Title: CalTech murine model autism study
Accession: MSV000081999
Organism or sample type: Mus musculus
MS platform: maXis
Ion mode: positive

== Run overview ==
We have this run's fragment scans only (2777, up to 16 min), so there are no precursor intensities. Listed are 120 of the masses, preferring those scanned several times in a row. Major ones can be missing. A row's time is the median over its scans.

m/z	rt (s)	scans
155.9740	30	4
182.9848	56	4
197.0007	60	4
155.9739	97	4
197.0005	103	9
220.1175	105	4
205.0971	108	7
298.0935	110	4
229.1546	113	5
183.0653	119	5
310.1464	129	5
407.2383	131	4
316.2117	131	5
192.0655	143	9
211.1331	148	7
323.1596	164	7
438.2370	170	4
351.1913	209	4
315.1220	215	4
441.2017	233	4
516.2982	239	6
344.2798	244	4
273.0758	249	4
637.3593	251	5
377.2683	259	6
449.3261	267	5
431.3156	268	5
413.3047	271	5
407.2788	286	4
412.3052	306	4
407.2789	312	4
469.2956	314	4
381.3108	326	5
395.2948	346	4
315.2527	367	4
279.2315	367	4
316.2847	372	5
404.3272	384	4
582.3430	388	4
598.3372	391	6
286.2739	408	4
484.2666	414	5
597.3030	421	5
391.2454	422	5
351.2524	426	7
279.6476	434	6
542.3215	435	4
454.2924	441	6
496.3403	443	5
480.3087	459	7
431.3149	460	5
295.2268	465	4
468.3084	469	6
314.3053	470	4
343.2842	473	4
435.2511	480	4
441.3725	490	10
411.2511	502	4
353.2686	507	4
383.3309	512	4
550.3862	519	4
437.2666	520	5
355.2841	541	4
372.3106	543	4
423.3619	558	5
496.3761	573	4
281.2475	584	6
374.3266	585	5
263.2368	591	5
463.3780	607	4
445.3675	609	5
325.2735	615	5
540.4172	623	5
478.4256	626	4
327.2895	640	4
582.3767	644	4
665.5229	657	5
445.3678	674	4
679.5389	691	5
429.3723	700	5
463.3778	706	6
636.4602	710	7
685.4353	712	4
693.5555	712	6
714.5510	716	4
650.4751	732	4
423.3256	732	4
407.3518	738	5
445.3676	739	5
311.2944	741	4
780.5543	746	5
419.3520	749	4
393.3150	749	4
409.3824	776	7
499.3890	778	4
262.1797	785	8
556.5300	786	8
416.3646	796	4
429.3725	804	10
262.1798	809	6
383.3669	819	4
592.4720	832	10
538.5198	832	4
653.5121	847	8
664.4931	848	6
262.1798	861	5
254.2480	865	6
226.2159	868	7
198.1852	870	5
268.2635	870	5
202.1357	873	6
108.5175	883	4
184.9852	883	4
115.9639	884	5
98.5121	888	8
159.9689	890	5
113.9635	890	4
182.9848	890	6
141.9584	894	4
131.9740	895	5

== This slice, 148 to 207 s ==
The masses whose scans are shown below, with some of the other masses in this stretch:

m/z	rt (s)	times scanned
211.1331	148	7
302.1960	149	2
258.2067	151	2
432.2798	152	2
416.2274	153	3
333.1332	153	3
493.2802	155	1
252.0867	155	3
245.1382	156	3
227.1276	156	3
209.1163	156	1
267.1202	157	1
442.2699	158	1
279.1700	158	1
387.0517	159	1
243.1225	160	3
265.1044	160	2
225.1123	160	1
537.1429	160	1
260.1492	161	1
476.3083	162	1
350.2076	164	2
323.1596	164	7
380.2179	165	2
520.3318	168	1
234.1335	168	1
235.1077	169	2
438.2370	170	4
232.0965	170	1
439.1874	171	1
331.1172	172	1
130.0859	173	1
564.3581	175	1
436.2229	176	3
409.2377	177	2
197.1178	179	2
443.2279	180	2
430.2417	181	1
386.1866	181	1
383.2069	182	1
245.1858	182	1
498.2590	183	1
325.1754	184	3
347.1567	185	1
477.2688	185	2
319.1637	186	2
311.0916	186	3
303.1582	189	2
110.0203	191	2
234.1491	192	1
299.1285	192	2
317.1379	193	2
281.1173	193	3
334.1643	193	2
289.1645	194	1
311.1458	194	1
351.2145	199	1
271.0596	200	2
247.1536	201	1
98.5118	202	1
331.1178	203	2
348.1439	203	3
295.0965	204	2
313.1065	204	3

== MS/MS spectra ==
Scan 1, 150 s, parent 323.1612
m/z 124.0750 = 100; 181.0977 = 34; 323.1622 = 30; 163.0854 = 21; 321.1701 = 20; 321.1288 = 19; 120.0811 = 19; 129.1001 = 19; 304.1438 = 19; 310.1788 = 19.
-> Precursor loses C8H13NO5 to 120.0811. Best ion formula, uncertain: C16H23N2O5+. A better scan would help confirm this.

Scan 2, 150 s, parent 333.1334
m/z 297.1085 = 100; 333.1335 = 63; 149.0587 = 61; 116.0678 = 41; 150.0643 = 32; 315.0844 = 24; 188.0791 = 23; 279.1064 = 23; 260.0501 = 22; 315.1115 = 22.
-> Best ion formula, uncertain: C18H21O6+. A better scan would help confirm this. Much of the strong signal is not assigned to this ion.

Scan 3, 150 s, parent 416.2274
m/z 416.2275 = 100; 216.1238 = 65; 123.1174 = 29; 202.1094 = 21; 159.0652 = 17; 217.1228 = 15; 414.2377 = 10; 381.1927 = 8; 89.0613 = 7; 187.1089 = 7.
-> Low-mass fragments fit 159.0652 C7H11O4+, 123.1174 C9H15+. Formula: undetermined. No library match.

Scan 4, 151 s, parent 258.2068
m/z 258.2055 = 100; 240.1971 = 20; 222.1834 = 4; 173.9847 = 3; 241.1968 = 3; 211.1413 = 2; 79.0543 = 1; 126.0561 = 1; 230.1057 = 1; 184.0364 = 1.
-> Precursor loses H2O to 240.1971. Composition C14H28NO3+; not identified further. A better scan would help confirm this.

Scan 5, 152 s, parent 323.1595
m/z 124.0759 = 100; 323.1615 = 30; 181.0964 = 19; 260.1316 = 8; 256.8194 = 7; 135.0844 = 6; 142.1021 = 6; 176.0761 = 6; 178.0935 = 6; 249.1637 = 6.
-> Fragments: 181.0964 C9H13N2O2+, 124.0759 C7H10NO+. Best ion formula, uncertain: C16H23N2O5+.

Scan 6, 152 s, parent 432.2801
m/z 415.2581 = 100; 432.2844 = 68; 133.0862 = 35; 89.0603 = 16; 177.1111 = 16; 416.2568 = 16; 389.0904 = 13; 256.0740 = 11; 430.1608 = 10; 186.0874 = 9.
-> Low-mass fragments fit 133.0862 C6H13O3+, 89.0603 C4H9O2+. Formula: undetermined. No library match.

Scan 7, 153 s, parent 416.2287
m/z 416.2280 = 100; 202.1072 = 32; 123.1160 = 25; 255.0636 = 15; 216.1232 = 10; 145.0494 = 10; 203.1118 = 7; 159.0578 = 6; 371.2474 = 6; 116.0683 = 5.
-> Low-mass fragments fit 145.0494 C6H9O4+. Formula: undetermined. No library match.

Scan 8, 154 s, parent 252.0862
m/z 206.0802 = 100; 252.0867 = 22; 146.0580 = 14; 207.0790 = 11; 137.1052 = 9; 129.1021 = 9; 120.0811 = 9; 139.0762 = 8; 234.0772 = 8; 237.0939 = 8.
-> Precursor loses CH2O2 to 206.0802. Assigned ions: 206.0802 C11H12NO3+, 139.0762 C8H11O2+, 120.0811 C8H10N+. Best ion formula, uncertain: C12H14NO5+.

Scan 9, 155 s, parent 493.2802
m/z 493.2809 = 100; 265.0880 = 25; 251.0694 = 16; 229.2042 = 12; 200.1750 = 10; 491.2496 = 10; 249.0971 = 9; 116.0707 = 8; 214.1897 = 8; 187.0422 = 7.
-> Low-mass fragments fit 116.0707 C5H10NO2+. Formula: undetermined. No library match.

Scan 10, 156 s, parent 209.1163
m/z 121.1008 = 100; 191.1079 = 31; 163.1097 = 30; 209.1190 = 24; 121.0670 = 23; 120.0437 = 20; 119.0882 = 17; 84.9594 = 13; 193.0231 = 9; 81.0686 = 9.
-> Precursor loses CH2O2 to 163.1097. Composition C12H17O3+; not identified further. A better scan would help confirm this.

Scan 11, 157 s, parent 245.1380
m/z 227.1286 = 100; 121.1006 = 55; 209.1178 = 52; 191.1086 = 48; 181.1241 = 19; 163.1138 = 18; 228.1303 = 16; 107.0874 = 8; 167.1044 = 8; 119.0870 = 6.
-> Composition C12H21O5+; not identified further. Another ion of the same compound would help confirm this.

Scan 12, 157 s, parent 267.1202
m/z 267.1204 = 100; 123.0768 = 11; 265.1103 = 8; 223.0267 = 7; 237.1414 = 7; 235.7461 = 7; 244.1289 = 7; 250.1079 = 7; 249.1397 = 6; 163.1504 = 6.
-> Composition C12H20NaO5+; not identified further. Another ion of the same compound would help confirm this.

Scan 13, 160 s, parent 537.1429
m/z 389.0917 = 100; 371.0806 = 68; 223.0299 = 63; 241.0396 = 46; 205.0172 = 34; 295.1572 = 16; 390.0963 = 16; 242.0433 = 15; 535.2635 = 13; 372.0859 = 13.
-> Formula: undetermined. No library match.

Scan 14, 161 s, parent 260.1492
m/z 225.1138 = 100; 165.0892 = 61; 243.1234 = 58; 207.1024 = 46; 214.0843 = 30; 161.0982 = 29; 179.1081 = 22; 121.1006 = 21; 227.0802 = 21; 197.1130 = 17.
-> Precursor loses NH3 to 243.1234. Assigned product ions: 243.1234 C12H19O5+, 207.1024 C12H15O3+, 121.1006 C9H13+. Best ion formula, uncertain: C12H22NO5+.

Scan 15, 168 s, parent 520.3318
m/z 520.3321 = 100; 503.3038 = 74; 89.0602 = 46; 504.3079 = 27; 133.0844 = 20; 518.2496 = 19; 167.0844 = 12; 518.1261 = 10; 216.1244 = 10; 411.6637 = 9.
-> Best ion formula, uncertain: C22H50NO12+.

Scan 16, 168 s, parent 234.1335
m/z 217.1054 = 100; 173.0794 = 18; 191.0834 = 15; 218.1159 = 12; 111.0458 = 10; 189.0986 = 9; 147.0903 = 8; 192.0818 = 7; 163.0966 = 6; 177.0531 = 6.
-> Composition C10H20NO5+; not identified further.

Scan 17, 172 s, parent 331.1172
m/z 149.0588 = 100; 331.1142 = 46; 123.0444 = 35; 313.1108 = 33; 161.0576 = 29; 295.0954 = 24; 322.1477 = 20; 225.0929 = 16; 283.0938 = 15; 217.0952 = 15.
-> Precursor loses 2 H2O to 295.0954. Fragment formulas: 295.0954 C18H15O4+, 149.0588 C9H9O2+, 123.0444 C7H7O2+. C18H19O6+; most likely C18H18O6 as [M+H]+. No structure assigned.

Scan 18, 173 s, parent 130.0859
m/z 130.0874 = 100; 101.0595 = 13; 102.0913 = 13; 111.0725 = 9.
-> Precursor loses CO to 102.0913. Assigned product ions: 102.0913 C5H12NO+, 101.0595 C5H9O2+. C6H12NO2+; most likely C6H11NO2 as [M+H]+. No structure assigned.

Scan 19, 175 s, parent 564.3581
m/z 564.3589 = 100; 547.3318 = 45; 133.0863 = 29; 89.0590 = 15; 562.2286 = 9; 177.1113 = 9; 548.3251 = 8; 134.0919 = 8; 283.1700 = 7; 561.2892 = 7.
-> Precursor loses NH3 to 547.3318. [M+NH4]+ of C24H50O13, probably dodecaethylene glycol, OCCOCCOCCOCCOCCOCCOCCOCCOCCOCCOCCOCCO.
Ranked candidates for C24H50O13 [M+NH4]+: dodecaethylene glycol, OCCOCCOCCOCCOCCOCCOCCOCCOCCOCCOCCOCCO: 0.83; none of these: 0.17

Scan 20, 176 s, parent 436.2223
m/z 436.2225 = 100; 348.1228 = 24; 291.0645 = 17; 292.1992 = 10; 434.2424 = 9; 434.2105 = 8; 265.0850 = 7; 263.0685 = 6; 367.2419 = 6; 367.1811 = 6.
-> Best ion formula, uncertain: C25H30N3O4+. A better scan would help confirm this.

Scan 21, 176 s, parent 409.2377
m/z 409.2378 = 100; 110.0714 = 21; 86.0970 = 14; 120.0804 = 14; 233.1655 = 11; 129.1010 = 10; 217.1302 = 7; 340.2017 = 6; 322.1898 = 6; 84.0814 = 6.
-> Low-mass fragments fit 120.0804 C8H10N+, 110.0714 C5H8N3+, 84.0814 C5H10N+. Formula: undetermined. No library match.

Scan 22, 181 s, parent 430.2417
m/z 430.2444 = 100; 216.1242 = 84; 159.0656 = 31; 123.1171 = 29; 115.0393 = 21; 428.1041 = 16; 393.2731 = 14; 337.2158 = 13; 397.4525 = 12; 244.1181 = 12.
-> Low-mass fragments fit 123.1171 C9H15+, 115.0393 C5H7O3+. Formula: undetermined. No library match.

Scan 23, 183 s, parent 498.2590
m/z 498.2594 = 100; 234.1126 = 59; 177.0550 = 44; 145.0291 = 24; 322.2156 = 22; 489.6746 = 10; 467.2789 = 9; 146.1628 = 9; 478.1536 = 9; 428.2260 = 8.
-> Assigned product ions: 322.2156 C22H28NO+, 234.1126 C13H16NO3+, 177.0550 C10H9O3+, 145.0291 C9H5O2+. [M+H]+ of C27H35N3O6; probably Di-feruloyl-spermidine, COc1cc(C=CC(=O)NCCCCNCCCNC(=O)C=Cc2ccc(O)c(OC)c2)ccc1O or a near isomer.
Ranked candidates for C27H35N3O6 [M+H]+: Di-feruloyl-spermidine, COc1cc(C=CC(=O)NCCCCNCCCNC(=O)C=Cc2ccc(O)c(OC)c2)ccc1O: 0.37; COc1cc(C=CC(=O)NCCCN(CCCCN)C(=O)C=Cc2ccc(O)c(OC)c2)ccc1O: 0.06; COc1cc(C=CC(=O)NCCCCN(CCCN)C(=O)C=Cc2ccc(O)c(OC)c2)ccc1O: 0.05; COc1cc(C=CC(=O)N(CCCCNCCCN)C(=O)C=Cc2ccc(O)c(OC)c2)ccc1O: 0.04; none of these: 0.48

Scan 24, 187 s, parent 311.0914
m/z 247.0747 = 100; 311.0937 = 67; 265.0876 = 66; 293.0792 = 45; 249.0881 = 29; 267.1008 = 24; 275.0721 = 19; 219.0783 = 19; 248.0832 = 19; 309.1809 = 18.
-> Precursor loses CO2 to 267.1008, CH2O2 + H2O to 247.0747. Formula: undetermined. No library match.

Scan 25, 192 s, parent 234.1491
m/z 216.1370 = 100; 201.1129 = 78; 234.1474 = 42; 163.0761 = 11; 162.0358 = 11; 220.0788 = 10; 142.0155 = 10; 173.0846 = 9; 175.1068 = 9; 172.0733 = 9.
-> Best ion formula, uncertain: C14H20NO2+.

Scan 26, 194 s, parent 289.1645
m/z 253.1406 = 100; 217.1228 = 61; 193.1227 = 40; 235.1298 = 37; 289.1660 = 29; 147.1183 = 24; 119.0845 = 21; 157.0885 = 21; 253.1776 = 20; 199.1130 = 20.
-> Fragments: 217.1228 C14H17O2+, 193.1227 C12H17O2+, 119.0845 C9H11+. Best ion formula, uncertain: C14H25O6+.

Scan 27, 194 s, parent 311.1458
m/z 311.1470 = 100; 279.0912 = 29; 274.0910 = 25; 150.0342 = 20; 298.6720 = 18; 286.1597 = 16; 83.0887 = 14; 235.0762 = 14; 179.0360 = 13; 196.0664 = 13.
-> Best ion formula, uncertain: C14H24NaO6+. Another ion of the same compound would help confirm this. Much of the strong signal is not assigned to this ion.

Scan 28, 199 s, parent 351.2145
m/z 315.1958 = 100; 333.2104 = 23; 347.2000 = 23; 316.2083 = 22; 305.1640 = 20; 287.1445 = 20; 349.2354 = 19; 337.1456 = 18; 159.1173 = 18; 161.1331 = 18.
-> Low-mass fragments fit 159.1173 C12H15+. Formula: undetermined. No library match.

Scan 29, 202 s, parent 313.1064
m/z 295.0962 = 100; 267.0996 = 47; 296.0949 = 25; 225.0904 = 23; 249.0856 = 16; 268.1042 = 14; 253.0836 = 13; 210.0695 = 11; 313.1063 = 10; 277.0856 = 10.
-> Precursor loses H2O to 295.0962. Composition C18H17O5+; not identified further. A better scan would help confirm this.

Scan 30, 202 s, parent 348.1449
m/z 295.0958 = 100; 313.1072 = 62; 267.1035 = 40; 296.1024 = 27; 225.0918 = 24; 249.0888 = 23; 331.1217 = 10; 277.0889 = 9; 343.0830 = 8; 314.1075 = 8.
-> Precursor loses H2O + NH3 to 313.1072. Best ion formula, uncertain: C18H22NO6+.

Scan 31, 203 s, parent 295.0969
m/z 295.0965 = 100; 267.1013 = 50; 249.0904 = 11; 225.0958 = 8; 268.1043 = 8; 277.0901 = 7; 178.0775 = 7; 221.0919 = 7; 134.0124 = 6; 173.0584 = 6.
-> Precursor loses CO to 267.1013, CH2O2 to 249.0904. Best ion formula, uncertain: C18H15O4+.

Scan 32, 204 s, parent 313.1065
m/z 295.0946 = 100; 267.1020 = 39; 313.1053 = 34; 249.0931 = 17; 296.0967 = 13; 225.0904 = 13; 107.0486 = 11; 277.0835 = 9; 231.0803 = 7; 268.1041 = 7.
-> Precursor loses CH2O2 to 267.1020. Composition C18H17O5+; not identified further. A better scan would help confirm this.

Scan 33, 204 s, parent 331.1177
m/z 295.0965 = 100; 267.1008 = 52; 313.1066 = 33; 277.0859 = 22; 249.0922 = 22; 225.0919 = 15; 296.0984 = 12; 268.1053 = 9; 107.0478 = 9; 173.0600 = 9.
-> Precursor loses H2O to 313.1066, 2 H2O to 295.0965, 3 H2O to 277.0859, CH2O2 + H2O to 267.1008. C18H19O6+; most likely C18H18O6 as [M+H]+. No structure assigned.
Ranked candidates for C18H18O6 [M+H]+: O=C(O)CCc1ccc(O)c(-c2cc(CCC(=O)O)ccc2O)c1: 0.26; O=C(O)CCc1ccc(Oc2cc(CCC(=O)O)ccc2O)cc1: 0.08; none of these: 0.66

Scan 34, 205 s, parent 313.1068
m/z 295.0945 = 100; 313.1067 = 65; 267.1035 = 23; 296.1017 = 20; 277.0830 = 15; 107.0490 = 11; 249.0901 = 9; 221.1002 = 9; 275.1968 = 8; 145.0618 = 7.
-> Appears at about the same time as scan 33, and the two masses fit one molecule, C18H18O6, as [M+H]+ there and [M+H-H2O]+ here. So this ion is probably C18H17O5+.

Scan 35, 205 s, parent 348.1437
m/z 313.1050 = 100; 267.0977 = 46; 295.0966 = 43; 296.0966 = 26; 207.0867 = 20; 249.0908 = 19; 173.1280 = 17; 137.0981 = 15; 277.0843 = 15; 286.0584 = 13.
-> Appears at about the same time as scan 33, and together they fit one molecule, C18H18O6, as [M+H]+ there and [M+NH4]+ here. So this ion is probably C18H22NO6+.

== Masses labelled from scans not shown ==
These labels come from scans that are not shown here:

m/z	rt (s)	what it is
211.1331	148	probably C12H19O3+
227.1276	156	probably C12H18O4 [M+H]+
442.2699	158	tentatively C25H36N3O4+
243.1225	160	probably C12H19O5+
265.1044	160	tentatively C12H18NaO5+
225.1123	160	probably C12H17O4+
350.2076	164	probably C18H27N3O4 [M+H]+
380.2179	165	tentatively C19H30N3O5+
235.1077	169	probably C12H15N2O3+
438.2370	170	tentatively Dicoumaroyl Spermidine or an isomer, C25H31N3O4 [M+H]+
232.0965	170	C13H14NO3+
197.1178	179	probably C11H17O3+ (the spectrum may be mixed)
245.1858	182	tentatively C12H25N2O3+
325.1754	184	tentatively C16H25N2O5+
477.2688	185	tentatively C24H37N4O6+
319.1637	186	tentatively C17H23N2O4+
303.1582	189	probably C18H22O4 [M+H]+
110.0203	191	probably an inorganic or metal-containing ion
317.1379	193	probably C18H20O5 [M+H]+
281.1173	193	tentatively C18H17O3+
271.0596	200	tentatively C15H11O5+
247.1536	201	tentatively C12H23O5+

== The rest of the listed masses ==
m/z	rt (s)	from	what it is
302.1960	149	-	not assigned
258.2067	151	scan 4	probably C14H28NO3+
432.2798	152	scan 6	not assigned
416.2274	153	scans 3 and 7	not assigned
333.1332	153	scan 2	tentatively C18H21O6+ (the spectrum may be mixed)
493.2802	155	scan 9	not assigned
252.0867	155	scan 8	tentatively C12H14NO5+
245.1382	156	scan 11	probably C12H21O5+
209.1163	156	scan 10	probably C12H17O3+
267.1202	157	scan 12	probably C12H20NaO5+
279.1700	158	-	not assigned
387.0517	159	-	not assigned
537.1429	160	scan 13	not assigned
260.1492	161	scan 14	tentatively C12H22NO5+
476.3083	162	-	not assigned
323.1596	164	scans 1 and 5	tentatively C16H23N2O5+
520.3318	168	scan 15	tentatively C22H50NO12+
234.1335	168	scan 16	probably C10H20NO5+
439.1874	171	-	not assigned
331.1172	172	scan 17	probably C18H18O6 [M+H]+
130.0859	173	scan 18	probably C6H11NO2 [M+H]+
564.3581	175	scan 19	likely dodecaethylene glycol, C24H50O13 [M+NH4]+, usually a lab contaminant
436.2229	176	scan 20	tentatively C25H30N3O4+
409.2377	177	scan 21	not assigned
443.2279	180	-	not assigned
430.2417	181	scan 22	not assigned
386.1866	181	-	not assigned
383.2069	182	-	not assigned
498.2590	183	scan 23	likely Di-feruloyl-spermidine or an isomer, C27H35N3O6 [M+H]+
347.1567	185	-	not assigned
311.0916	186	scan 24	not assigned
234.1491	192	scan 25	tentatively C14H20NO2+
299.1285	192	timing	probably [M+H-H2O]+ of the molecule that gives 317.1379 (C18H20O5)
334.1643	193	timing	probably [M+NH4]+ of the molecule that gives 317.1379 (C18H20O5)
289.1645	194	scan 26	tentatively C14H25O6+
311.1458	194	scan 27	tentatively C14H24NaO6+ (the spectrum may be mixed)
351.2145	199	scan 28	not assigned
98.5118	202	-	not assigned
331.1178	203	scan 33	probably C18H18O6 [M+H]+
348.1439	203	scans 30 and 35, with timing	probably [M+NH4]+ of the molecule that gives 331.1178 (C18H18O6)
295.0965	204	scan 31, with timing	probably [M+H-2H2O]+ of the molecule that gives 331.1178 (C18H18O6)
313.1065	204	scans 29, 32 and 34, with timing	probably [M+H-H2O]+ of the molecule that gives 331.1178 (C18H18O6)

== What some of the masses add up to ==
- At 193 s, 3 masses probably come from one molecule, C18H20O5: 317.1379 [M+H]+, 334.1643 [M+NH4]+ and 299.1285 [M+H-H2O]+.
- At 203 s, 4 masses probably come from one molecule, C18H18O6: 331.1178 [M+H]+, 348.1439 [M+NH4]+, 313.1065 [M+H-H2O]+ and 295.0965 [M+H-2H2O]+.